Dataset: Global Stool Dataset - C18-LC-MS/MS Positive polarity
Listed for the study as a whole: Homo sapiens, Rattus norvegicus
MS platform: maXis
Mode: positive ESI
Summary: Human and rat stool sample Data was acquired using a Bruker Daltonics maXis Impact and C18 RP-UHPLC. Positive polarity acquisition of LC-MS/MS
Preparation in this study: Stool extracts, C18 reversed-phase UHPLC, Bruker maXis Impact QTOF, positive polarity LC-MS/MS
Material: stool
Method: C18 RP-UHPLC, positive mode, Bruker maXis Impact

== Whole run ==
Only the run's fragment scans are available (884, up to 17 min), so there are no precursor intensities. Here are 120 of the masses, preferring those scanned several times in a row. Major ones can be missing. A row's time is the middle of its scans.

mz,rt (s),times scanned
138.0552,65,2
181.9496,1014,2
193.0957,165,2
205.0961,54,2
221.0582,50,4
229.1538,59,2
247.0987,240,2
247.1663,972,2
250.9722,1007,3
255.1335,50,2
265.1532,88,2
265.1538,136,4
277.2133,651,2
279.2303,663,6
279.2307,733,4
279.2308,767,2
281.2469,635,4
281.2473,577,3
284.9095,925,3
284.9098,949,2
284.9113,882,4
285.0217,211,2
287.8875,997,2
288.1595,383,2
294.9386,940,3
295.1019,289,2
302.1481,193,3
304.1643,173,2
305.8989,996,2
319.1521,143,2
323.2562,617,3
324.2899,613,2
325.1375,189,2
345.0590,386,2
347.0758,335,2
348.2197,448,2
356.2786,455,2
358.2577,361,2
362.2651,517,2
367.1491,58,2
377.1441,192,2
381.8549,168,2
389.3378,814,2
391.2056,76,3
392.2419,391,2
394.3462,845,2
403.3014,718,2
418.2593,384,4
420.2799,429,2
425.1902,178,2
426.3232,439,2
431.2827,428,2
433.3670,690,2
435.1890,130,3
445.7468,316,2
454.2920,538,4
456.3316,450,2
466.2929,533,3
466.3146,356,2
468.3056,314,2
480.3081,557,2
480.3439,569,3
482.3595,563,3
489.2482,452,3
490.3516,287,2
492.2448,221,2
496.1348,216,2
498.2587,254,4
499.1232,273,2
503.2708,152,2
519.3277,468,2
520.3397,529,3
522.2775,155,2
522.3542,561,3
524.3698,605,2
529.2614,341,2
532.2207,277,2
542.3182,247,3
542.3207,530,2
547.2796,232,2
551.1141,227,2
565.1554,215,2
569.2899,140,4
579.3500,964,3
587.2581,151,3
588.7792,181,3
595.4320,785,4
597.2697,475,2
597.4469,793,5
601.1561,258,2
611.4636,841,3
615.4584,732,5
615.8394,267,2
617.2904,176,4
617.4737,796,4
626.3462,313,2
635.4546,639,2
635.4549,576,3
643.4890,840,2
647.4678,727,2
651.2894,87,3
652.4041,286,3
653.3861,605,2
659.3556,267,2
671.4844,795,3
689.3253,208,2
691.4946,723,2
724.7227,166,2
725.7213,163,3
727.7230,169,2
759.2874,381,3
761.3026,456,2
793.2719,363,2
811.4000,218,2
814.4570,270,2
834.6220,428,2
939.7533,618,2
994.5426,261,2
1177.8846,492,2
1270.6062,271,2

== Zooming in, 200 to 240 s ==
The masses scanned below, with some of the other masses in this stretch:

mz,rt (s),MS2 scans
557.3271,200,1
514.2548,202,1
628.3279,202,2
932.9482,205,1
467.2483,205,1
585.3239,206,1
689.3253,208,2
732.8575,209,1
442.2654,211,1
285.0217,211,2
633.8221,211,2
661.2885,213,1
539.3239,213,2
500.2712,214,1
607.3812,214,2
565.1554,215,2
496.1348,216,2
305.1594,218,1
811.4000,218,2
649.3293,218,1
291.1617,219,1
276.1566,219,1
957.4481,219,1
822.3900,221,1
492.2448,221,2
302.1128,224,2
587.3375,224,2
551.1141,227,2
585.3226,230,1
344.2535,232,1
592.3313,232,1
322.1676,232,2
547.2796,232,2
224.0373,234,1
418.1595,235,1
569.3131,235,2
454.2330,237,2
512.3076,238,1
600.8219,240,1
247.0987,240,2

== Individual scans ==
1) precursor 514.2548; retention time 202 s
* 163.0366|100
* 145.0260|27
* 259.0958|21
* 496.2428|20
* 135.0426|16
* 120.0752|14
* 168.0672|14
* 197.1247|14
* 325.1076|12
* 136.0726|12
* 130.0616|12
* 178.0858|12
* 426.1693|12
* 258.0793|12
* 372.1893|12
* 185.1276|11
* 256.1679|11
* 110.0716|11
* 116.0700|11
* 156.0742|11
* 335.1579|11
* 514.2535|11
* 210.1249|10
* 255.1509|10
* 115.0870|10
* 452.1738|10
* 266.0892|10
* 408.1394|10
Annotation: Losses from the precursor: H2O to 496.2428. By mass alone: 116.0700 C5H10NO2+, 115.0870 C5H11N2O+. Ranked ion formulas (unconfirmed): C27H36N3O7+, score 0.11.

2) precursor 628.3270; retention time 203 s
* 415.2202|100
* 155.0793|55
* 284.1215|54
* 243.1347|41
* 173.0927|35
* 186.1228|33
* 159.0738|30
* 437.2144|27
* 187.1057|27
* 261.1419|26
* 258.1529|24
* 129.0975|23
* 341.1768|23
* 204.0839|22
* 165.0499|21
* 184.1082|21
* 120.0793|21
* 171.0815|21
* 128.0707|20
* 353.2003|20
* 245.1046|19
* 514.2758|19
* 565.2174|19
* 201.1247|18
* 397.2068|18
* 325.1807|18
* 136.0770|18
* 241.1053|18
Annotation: C27H46N7O10+; most likely C27H45N7O10 as [M+H]+. No structure assigned. This scan alone may not settle the call.
Annotated peaks:
  120.0793: C8H10N+
  128.0707: C6H10NO2+
  136.0770: C8H10NO+
  173.0927: C7H13N2O3+
  184.1082: C8H14N3O2+
  186.1228: C8H16N3O2+
  353.2003: C13H29N4O7+

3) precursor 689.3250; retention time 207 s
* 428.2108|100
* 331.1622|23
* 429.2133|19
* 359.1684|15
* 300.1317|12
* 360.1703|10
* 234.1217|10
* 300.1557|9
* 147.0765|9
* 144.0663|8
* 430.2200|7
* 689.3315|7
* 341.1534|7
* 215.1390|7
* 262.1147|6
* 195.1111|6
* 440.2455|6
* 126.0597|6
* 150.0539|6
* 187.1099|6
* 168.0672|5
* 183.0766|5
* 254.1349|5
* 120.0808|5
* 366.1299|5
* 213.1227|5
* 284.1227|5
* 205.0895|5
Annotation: C31H45N8O10+; most likely C31H44N8O10 as [M+H]+. No structure assigned. This scan alone may not settle the call.
Annotated peaks:
  120.0808: C8H10N+
  144.0663: C6H10NO3+
  147.0765: C5H11N2O3+
  150.0539: C8H8NO2+
  183.0766: C8H11N2O3+
  187.1099: C13H15O+
  213.1227: C10H17N2O3+
  215.1390: C10H19N2O3+
  234.1217: C12H16N3O2+

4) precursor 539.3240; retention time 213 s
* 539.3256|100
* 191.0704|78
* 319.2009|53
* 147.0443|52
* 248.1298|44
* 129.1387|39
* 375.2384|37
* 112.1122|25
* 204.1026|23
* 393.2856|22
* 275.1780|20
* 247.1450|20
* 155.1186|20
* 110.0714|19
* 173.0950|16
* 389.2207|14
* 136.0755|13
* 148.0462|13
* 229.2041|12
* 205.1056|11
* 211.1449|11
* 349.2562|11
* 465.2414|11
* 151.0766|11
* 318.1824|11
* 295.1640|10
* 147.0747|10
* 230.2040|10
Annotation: C30H43N4O5+; most likely C30H42N4O5 as [M+H]+. No structure assigned.
Annotated peaks:
  110.0714: C5H8N3+
  112.1122: C7H14N+
  129.1387: C7H17N2+
  136.0755: C8H10NO+
  147.0443: C9H7O2+
  147.0747: C5H11N2O3+
  151.0766: C9H11O2+
  155.1186: C8H15N2O+
  173.0950: C12H13O+
  191.0704: C11H11O3+
  204.1026: C12H14NO2+
  275.1780: C21H23+
  295.1640: C15H23N2O4+
  349.2562: C19H33N4O2+
  465.2414: C27H33N2O5+ (C3H10N2 lost)
  539.3256: C30H43N4O5+ precursor
Possible structures for C30H42N4O5 [M+H]+ (probability):
  COc1ccc(C=CC(=O)N2CCCCNCCCNC(c3ccc(O)cc3)CC(=O)NCCC2)cc1OC (in silico) (0.13)
  none of these (0.87)

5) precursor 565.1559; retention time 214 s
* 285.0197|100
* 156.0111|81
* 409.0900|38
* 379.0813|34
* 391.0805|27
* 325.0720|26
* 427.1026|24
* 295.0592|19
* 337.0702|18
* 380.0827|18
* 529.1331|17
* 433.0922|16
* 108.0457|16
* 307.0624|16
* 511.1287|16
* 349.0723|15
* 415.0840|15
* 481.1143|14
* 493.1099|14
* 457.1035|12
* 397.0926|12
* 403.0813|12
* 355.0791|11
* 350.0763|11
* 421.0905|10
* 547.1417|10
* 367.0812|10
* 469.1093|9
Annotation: Likely Isoschaftoside, O=c1cc(-c2ccc(O)cc2)oc2c(C3OC(CO)C(O)C(O)C3O)c(O)c(C3OCC(O)C(O)C3O)c(O)c12 or a close isomer (C26H28O14, [M+H]+). Class: Flavonoids.
Annotated peaks:
  295.0592: C17H11O5+
  337.0702: C19H13O6+
  349.0723: C13H17O11+
  355.0791: C19H15O7+
  367.0812: C20H15O7+
  421.0905: C23H17O8+
  469.1093: C24H21O10+
  481.1143: C25H21O10+
  493.1099: C26H21O10+
  529.1331: C26H25O12+ (2 H2O lost)
  547.1417: C26H27O13+ (H2O lost)
Possible structures for C26H28O14 [M+H]+ (probability):
  Isoschaftoside, O=c1cc(-c2ccc(O)cc2)oc2c(C3OC(CO)C(O)C(O)C3O)c(O)c(C3OCC(O)C(O)C3O)c(O)c12 (0.18)
  Schaftoside, O=c1cc(-c2ccc(O)cc2)oc2c(C3OCC(O)C(O)C3O)c(O)c(C3OC(CO)C(O)C(O)C3O)c(O)c12 (0.15)
  Apigenin 6-C-glucoside 8-C-arabinoside, O=c1cc(-c2ccc(O)cc2)oc2c(C3OC(CO)C(O)C3O)c(O)c(C3OC(CO)C(O)C(O)C3O)c(O)c12 (0.05)
  none of these (0.62)

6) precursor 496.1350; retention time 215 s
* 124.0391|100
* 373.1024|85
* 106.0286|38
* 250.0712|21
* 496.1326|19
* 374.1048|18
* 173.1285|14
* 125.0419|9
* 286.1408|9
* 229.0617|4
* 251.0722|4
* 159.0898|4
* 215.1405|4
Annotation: C24H22N3O9+; most likely C24H21N3O9 as [M+H]+. No structure assigned.
Annotated peaks:
  106.0286: C6H4NO+
  124.0391: C6H6NO2+
  159.0898: C10H11N2+
  250.0712: C12H12NO5+
  496.1326: C24H22N3O9+ precursor
Possible structures for C24H21N3O9 [M+H]+ (probability):
  O=C(OC1C(O)C(O)C(O)C(OC(=O)c2cccnc2)C1OC(=O)c1cccnc1)c1cccnc1 (0.17)
  O=C(OC1C(O)C(O)C(OC(=O)c2cccnc2)C(OC(=O)c2cccnc2)C1O)c1cccnc1 (0.17)
  O=C(OCC1OC(OC(=O)c2cccnc2)C(O)C(OC(=O)c2cccnc2)C1O)c1cccnc1 (0.16)
  none of these (0.50)

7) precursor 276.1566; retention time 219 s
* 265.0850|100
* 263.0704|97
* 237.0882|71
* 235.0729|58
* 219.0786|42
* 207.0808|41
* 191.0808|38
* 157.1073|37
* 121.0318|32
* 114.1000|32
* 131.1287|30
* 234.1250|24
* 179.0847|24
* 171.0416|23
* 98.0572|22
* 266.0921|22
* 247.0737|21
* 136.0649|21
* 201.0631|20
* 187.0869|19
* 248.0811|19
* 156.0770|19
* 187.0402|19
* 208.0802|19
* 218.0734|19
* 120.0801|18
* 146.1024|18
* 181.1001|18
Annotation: By mass alone: 131.1287 C5H15N4+.

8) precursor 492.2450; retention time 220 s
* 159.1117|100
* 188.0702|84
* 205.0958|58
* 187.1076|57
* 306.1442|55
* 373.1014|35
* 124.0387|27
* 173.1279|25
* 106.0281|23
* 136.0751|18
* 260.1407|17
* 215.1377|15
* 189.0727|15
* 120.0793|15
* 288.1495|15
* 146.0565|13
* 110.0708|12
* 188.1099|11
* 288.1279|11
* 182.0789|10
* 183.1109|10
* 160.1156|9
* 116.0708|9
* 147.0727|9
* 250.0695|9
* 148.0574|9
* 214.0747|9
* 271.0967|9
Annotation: C23H34N5O7+; most likely C23H33N5O7 as [M+H]+. No structure assigned.
Annotated peaks:
  106.0281: C6H4NO+
  110.0708: C5H8N3+
  116.0708: C5H10NO2+
  120.0793: C8H10N+
  124.0387: C6H6NO2+
  136.0751: C8H10NO+
  146.0565: C4H8N3O3+
  159.1117: C7H15N2O2+
  173.1279: C8H17N2O2+
  187.1076: C8H15N2O3+
  188.0702: C11H10NO2+
  205.0958: C11H13N2O2+
  215.1377: C10H19N2O3+
  271.0967: C16H15O4+
  288.1279: C10H18N5O5+
  288.1495: C7H22N5O7+
Possible structures for C23H33N5O7 [M+H]+ (probability):
  CC(C)C(NC(=O)C(N)CO)C(=O)NC(C(=O)NC(Cc1c[nH]c2ccccc12)C(=O)O)C(C)O (in silico) (0.21)
  none of these (0.79)

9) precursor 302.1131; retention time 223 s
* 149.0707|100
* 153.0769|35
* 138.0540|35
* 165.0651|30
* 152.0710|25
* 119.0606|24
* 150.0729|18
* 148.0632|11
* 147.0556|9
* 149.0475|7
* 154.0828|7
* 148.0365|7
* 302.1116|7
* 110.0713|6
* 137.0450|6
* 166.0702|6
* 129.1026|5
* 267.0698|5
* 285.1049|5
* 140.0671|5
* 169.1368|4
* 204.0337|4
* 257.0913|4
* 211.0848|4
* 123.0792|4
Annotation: Tentatively Cc1ncc(CO)c(C=NNc2ccc(C(=O)O)cc2)c1O (C15H15N3O4, [M+H]+).
Annotated peaks:
  110.0713: C5H8N3+
  119.0606: C7H7N2+
  123.0792: C8H11O+
  138.0540: C7H8NO2+
  147.0556: C8H7N2O+
  148.0365: C3H6N3O4+
  149.0707: C8H9N2O+
  152.0710: C8H10NO2+
  165.0651: C8H9N2O2+
  211.0848: C13H11N2O+ (C2H5NO3 lost)
  257.0913: C14H13N2O3+ (CH3NO lost)
  302.1116: C15H16N3O4+ precursor
Possible structures for C15H15N3O4 [M+H]+ (probability):
  Cc1ncc(CO)c(C=NNc2ccc(C(=O)O)cc2)c1O (0.51)
  Cc1ncc(CO)c(C=NN=Cc2ccc(O)c(O)c2)c1O (0.06)
  Cc1ncc(CO)c(C=NNC(=O)c2ccc(O)cc2)c1O (0.04)
  Cc1ncc(CO)c(C=NNc2cccc(C(=O)O)c2)c1O (0.03)
  none of these (0.36)

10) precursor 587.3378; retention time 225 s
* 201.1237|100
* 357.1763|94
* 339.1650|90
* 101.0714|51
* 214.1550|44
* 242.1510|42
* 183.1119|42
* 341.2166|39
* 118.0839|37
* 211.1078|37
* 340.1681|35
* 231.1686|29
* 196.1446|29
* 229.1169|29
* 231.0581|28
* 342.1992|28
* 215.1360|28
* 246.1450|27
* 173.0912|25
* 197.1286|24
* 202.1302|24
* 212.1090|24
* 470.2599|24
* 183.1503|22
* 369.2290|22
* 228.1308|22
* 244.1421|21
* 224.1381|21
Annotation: C26H47N6O9+; most likely C26H46N6O9 as [M+H]+. No structure assigned. Class: Carboxylic acids and derivatives.
Annotated peaks:
  101.0714: C4H9N2O+
  173.0912: C7H13N2O3+
  183.1119: C9H15N2O2+
  183.1503: C10H19N2O+
  196.1446: C10H18N3O+
  197.1286: C10H17N2O2+
  201.1237: C9H17N2O3+
  202.1302: C7H16N5O2+
  211.1078: C10H15N2O3+
  214.1550: C10H20N3O2+
  224.1381: C11H18N3O2+
  228.1308: C5H18N5O5+
  231.1686: C11H23N2O3+
  246.1450: C10H20N3O4+
  357.1763: C15H25N4O6+
  470.2599: C21H36N5O7+

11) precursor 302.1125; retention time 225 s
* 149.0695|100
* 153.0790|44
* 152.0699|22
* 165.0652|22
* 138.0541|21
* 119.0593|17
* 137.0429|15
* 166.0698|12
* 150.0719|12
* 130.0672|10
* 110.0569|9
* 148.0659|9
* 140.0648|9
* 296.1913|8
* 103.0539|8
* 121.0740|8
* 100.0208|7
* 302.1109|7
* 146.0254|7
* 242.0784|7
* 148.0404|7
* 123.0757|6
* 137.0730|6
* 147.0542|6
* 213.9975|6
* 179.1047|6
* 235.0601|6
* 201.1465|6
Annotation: C15H16N3O4+; most likely C15H15N3O4 as [M+H]+. No structure assigned.
Annotated peaks:
  103.0539: C8H7+
  119.0593: C7H7N2+
  121.0740: C7H9N2+
  138.0541: C7H8NO2+
  147.0542: C8H7N2O+
  148.0404: C8H6NO2+
  149.0695: C8H9N2O+
  152.0699: C8H10NO2+
  165.0652: C8H9N2O2+
  242.0784: C14H12NO3+ (CH4N2O lost)
  302.1109: C15H16N3O4+ precursor
Possible structures for C15H15N3O4 [M+H]+ (probability):
  Cc1ncc(CO)c(C=NNc2ccc(C(=O)O)cc2)c1O (0.53)
  Cc1ncc(CO)c(C=NN=Cc2ccc(O)c(O)c2)c1O (0.06)
  Cc1ncc(CO)c(C=NNC(=O)c2ccc(O)cc2)c1O (0.04)
  Cc1ncc(CO)c(C=NNc2cccc(C(=O)O)c2)c1O (0.03)
  none of these (0.34)

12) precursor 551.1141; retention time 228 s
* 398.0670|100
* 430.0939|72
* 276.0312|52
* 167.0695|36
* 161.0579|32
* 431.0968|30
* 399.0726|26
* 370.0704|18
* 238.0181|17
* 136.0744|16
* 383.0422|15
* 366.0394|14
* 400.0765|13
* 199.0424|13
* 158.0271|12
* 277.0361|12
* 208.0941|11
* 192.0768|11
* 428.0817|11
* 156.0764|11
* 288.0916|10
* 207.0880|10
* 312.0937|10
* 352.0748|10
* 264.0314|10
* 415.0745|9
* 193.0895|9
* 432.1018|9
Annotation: Ranked ion formulas (unconfirmed): C15H29N4O14P2+, score 0.18.

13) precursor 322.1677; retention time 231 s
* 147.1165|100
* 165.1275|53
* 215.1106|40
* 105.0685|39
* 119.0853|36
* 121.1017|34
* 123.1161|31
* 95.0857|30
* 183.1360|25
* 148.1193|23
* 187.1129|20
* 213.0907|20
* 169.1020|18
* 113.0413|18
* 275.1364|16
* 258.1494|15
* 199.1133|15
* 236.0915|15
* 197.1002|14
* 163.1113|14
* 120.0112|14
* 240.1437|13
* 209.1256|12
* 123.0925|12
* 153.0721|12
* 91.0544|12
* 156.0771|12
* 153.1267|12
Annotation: Losses from the precursor: CH2O2 + H2O to 258.1494. By mass alone: 123.0925 C7H11N2+, 121.1017 C9H13+, 95.0857 C7H11+, 91.0544 C7H7+. Ranked ion formulas (unconfirmed): C14H28NO5S+, score 0.25.

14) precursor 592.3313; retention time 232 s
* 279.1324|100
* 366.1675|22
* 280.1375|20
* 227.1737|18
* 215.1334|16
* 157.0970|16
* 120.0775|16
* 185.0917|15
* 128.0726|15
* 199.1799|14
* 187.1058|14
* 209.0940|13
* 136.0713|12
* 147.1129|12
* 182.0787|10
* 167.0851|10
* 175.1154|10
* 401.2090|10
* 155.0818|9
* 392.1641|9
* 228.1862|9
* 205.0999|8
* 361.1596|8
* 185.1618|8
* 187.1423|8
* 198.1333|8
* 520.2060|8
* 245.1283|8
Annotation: C29H46N5O8+; most likely C29H45N5O8 as [M+H]+. No structure assigned. Class: Polypeptides. This scan alone may not settle the call.
Annotated peaks:
  136.0713: C3H10N3O3+
  147.1129: C6H15N2O2+
  155.0818: C7H11N2O2+
  157.0970: C7H13N2O2+
  167.0851: C13H11+
  185.0917: C8H13N2O3+
  187.1423: C9H19N2O2+
  198.1333: C8H16N5O+
  199.1799: C11H23N2O+
  205.0999: C16H13+
  209.0940: C15H13O+
  227.1737: C12H23N2O2+
  245.1283: C14H17N2O2+
  279.1324: C14H19N2O4+
  366.1675: C17H24N3O6+

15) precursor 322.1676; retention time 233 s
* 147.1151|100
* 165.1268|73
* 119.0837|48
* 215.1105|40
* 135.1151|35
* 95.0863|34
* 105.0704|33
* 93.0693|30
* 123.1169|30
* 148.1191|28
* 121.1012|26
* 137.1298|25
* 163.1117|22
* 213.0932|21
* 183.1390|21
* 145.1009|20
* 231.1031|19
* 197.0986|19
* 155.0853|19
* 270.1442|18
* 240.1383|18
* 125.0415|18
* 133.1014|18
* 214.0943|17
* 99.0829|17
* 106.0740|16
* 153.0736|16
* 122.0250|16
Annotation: Losses from the precursor: C3H9NO2 to 231.1031. By mass alone: 123.1169 C9H15+, 121.1012 C9H13+, 95.0863 C7H11+. Ranked ion formulas (unconfirmed): C14H28NO5S+, score 0.26.

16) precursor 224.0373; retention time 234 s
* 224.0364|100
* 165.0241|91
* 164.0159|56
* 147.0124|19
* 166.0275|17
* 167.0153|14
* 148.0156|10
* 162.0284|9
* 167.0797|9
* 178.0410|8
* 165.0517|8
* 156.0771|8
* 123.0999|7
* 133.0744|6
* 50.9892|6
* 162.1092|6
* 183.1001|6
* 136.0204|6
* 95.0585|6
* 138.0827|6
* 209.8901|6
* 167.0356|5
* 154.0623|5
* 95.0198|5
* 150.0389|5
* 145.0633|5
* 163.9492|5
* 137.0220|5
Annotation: C10H10NO3S+; most likely C10H9NO3S as [M+H]+. No structure assigned.
Annotated peaks:
  50.9892: H3OS+
  136.0204: C7H6NS+ (C3H4O3 lost)
  137.0220: C7H5O3+ (C3H5NS lost)
  145.0633: C10H9O+ (HNO2S lost)
  164.0159: C8H6NOS+ (C2H4O2 lost)
  167.0153: C8H7O2S+ (C2H3NO lost)
  224.0364: C10H10NO3S+ precursor

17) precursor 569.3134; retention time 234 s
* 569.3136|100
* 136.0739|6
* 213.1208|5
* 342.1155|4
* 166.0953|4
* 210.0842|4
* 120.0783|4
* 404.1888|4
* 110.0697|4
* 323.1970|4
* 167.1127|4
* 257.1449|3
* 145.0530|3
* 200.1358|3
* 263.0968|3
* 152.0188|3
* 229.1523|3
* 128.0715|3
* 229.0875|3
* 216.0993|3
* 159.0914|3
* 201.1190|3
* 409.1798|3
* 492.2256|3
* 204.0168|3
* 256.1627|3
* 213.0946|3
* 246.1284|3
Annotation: Tentative composition C24H50NaO13+. Another ion of the same compound would help confirm this.

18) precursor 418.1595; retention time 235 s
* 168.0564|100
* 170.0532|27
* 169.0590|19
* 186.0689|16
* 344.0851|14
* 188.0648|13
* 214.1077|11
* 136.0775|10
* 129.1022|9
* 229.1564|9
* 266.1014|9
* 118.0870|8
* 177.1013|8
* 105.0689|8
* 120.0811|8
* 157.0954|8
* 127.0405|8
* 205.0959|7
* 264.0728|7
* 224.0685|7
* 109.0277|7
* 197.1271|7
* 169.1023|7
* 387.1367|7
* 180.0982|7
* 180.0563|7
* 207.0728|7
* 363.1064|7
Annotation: Tentative composition C19H29ClNO7+. This scan alone may not settle the call.
Annotated peaks:
  105.0689: C8H9+
  109.0277: C6H5O2+
  118.0870: C5H12NO2+
  120.0811: C8H10N+
  168.0564: C9H11ClN+
  169.1023: C13H13+
  180.0563: C10H11ClN+
  186.0689: C9H13ClNO+
  205.0959: C10H18ClO2+
  214.1077: C10H16NO4+
  229.1564: C16H21O+
  266.1014: C13H16NO5+
  344.0851: C15H19ClNO6+ (C4H10O lost)
Possible structures for C19H28ClNO7 [M+H]+ (probability):
  CC(NC(C)(C)C)C(OC1OC(C(=O)O)C(O)C(O)C1O)c1cccc(Cl)c1 (0.39)
  CC(C(O)c1cccc(Cl)c1)N(C1OC(C(=O)O)C(O)C(O)C1O)C(C)(C)C (0.03)
  none of these (0.58)

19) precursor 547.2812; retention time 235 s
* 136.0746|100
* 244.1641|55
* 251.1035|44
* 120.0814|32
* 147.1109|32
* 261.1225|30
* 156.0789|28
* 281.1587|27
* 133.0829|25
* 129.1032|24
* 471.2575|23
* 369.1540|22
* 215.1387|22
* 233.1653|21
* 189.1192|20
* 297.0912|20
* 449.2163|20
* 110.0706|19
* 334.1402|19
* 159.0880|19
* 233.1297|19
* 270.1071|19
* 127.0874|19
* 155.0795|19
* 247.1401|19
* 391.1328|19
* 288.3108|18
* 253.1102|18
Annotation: By mass alone: 147.1109 C6H15N2O2+, 129.1032 C6H13N2O+.

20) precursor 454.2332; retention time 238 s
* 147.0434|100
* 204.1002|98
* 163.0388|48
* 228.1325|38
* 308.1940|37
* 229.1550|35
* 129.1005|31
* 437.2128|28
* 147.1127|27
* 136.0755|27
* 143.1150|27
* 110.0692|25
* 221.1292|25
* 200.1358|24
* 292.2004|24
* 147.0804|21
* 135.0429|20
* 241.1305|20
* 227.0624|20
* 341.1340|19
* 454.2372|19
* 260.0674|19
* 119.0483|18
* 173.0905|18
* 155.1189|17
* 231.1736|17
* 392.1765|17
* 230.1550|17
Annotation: Tentative composition C25H32N3O5+.
Annotated peaks:
  110.0692: C5H8N3+
  119.0483: C8H7O+
  129.1005: C6H13N2O+
  135.0429: C8H7O2+
  136.0755: C8H10NO+
  147.0434: C9H7O2+
  147.0804: C10H11O+
  147.1127: C6H15N2O2+
  155.1189: C8H15N2O+
  163.0388: C9H7O3+
  173.0905: C7H13N2O3+
  204.1002: C12H14NO2+
  228.1325: C10H18N3O3+
  229.1550: C11H21N2O3+
  230.1550: C15H20NO+
  231.1736: C16H23O+
  260.0674: C12H10N3O4+
  292.2004: C16H26N3O2+
  308.1940: C16H26N3O3+
  341.1340: C20H21O5+
  454.2372: C25H32N3O5+ precursor

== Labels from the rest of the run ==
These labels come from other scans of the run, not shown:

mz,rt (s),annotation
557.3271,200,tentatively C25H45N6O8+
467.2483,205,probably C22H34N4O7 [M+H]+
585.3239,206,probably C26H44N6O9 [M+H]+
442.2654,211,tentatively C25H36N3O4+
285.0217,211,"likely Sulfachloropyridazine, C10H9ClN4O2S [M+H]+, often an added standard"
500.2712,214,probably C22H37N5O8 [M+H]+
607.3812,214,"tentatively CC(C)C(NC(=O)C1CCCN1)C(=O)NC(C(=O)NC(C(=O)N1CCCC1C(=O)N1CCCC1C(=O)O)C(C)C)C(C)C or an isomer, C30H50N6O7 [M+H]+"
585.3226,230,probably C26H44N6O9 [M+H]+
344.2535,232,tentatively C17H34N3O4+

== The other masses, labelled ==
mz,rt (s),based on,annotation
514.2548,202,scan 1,not assigned
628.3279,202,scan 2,probably C27H45N7O10 [M+H]+
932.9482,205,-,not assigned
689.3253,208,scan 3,probably C31H44N8O10 [M+H]+
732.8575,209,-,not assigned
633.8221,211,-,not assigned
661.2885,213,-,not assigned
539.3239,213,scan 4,probably C30H42N4O5 [M+H]+
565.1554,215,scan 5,"likely Isoschaftoside or an isomer, C26H28O14 [M+H]+"
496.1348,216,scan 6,probably C24H21N3O9 [M+H]+
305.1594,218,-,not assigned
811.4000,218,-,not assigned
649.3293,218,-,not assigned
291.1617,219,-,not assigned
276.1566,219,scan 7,not assigned
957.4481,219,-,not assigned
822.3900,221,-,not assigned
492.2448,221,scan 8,probably C23H33N5O7 [M+H]+
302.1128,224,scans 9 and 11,"tentatively Cc1ncc(CO)c(C=NNc2ccc(C(=O)O)cc2)c1O, C15H15N3O4 [M+H]+"
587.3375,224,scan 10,probably C26H46N6O9 [M+H]+
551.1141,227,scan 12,not assigned
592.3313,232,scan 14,probably C29H45N5O8 [M+H]+
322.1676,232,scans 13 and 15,not assigned
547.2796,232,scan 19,not assigned
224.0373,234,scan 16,probably C10H9NO3S [M+H]+
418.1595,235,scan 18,tentatively C19H29ClNO7+
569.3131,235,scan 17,tentatively C24H50NaO13+
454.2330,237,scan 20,tentatively C25H32N3O5+
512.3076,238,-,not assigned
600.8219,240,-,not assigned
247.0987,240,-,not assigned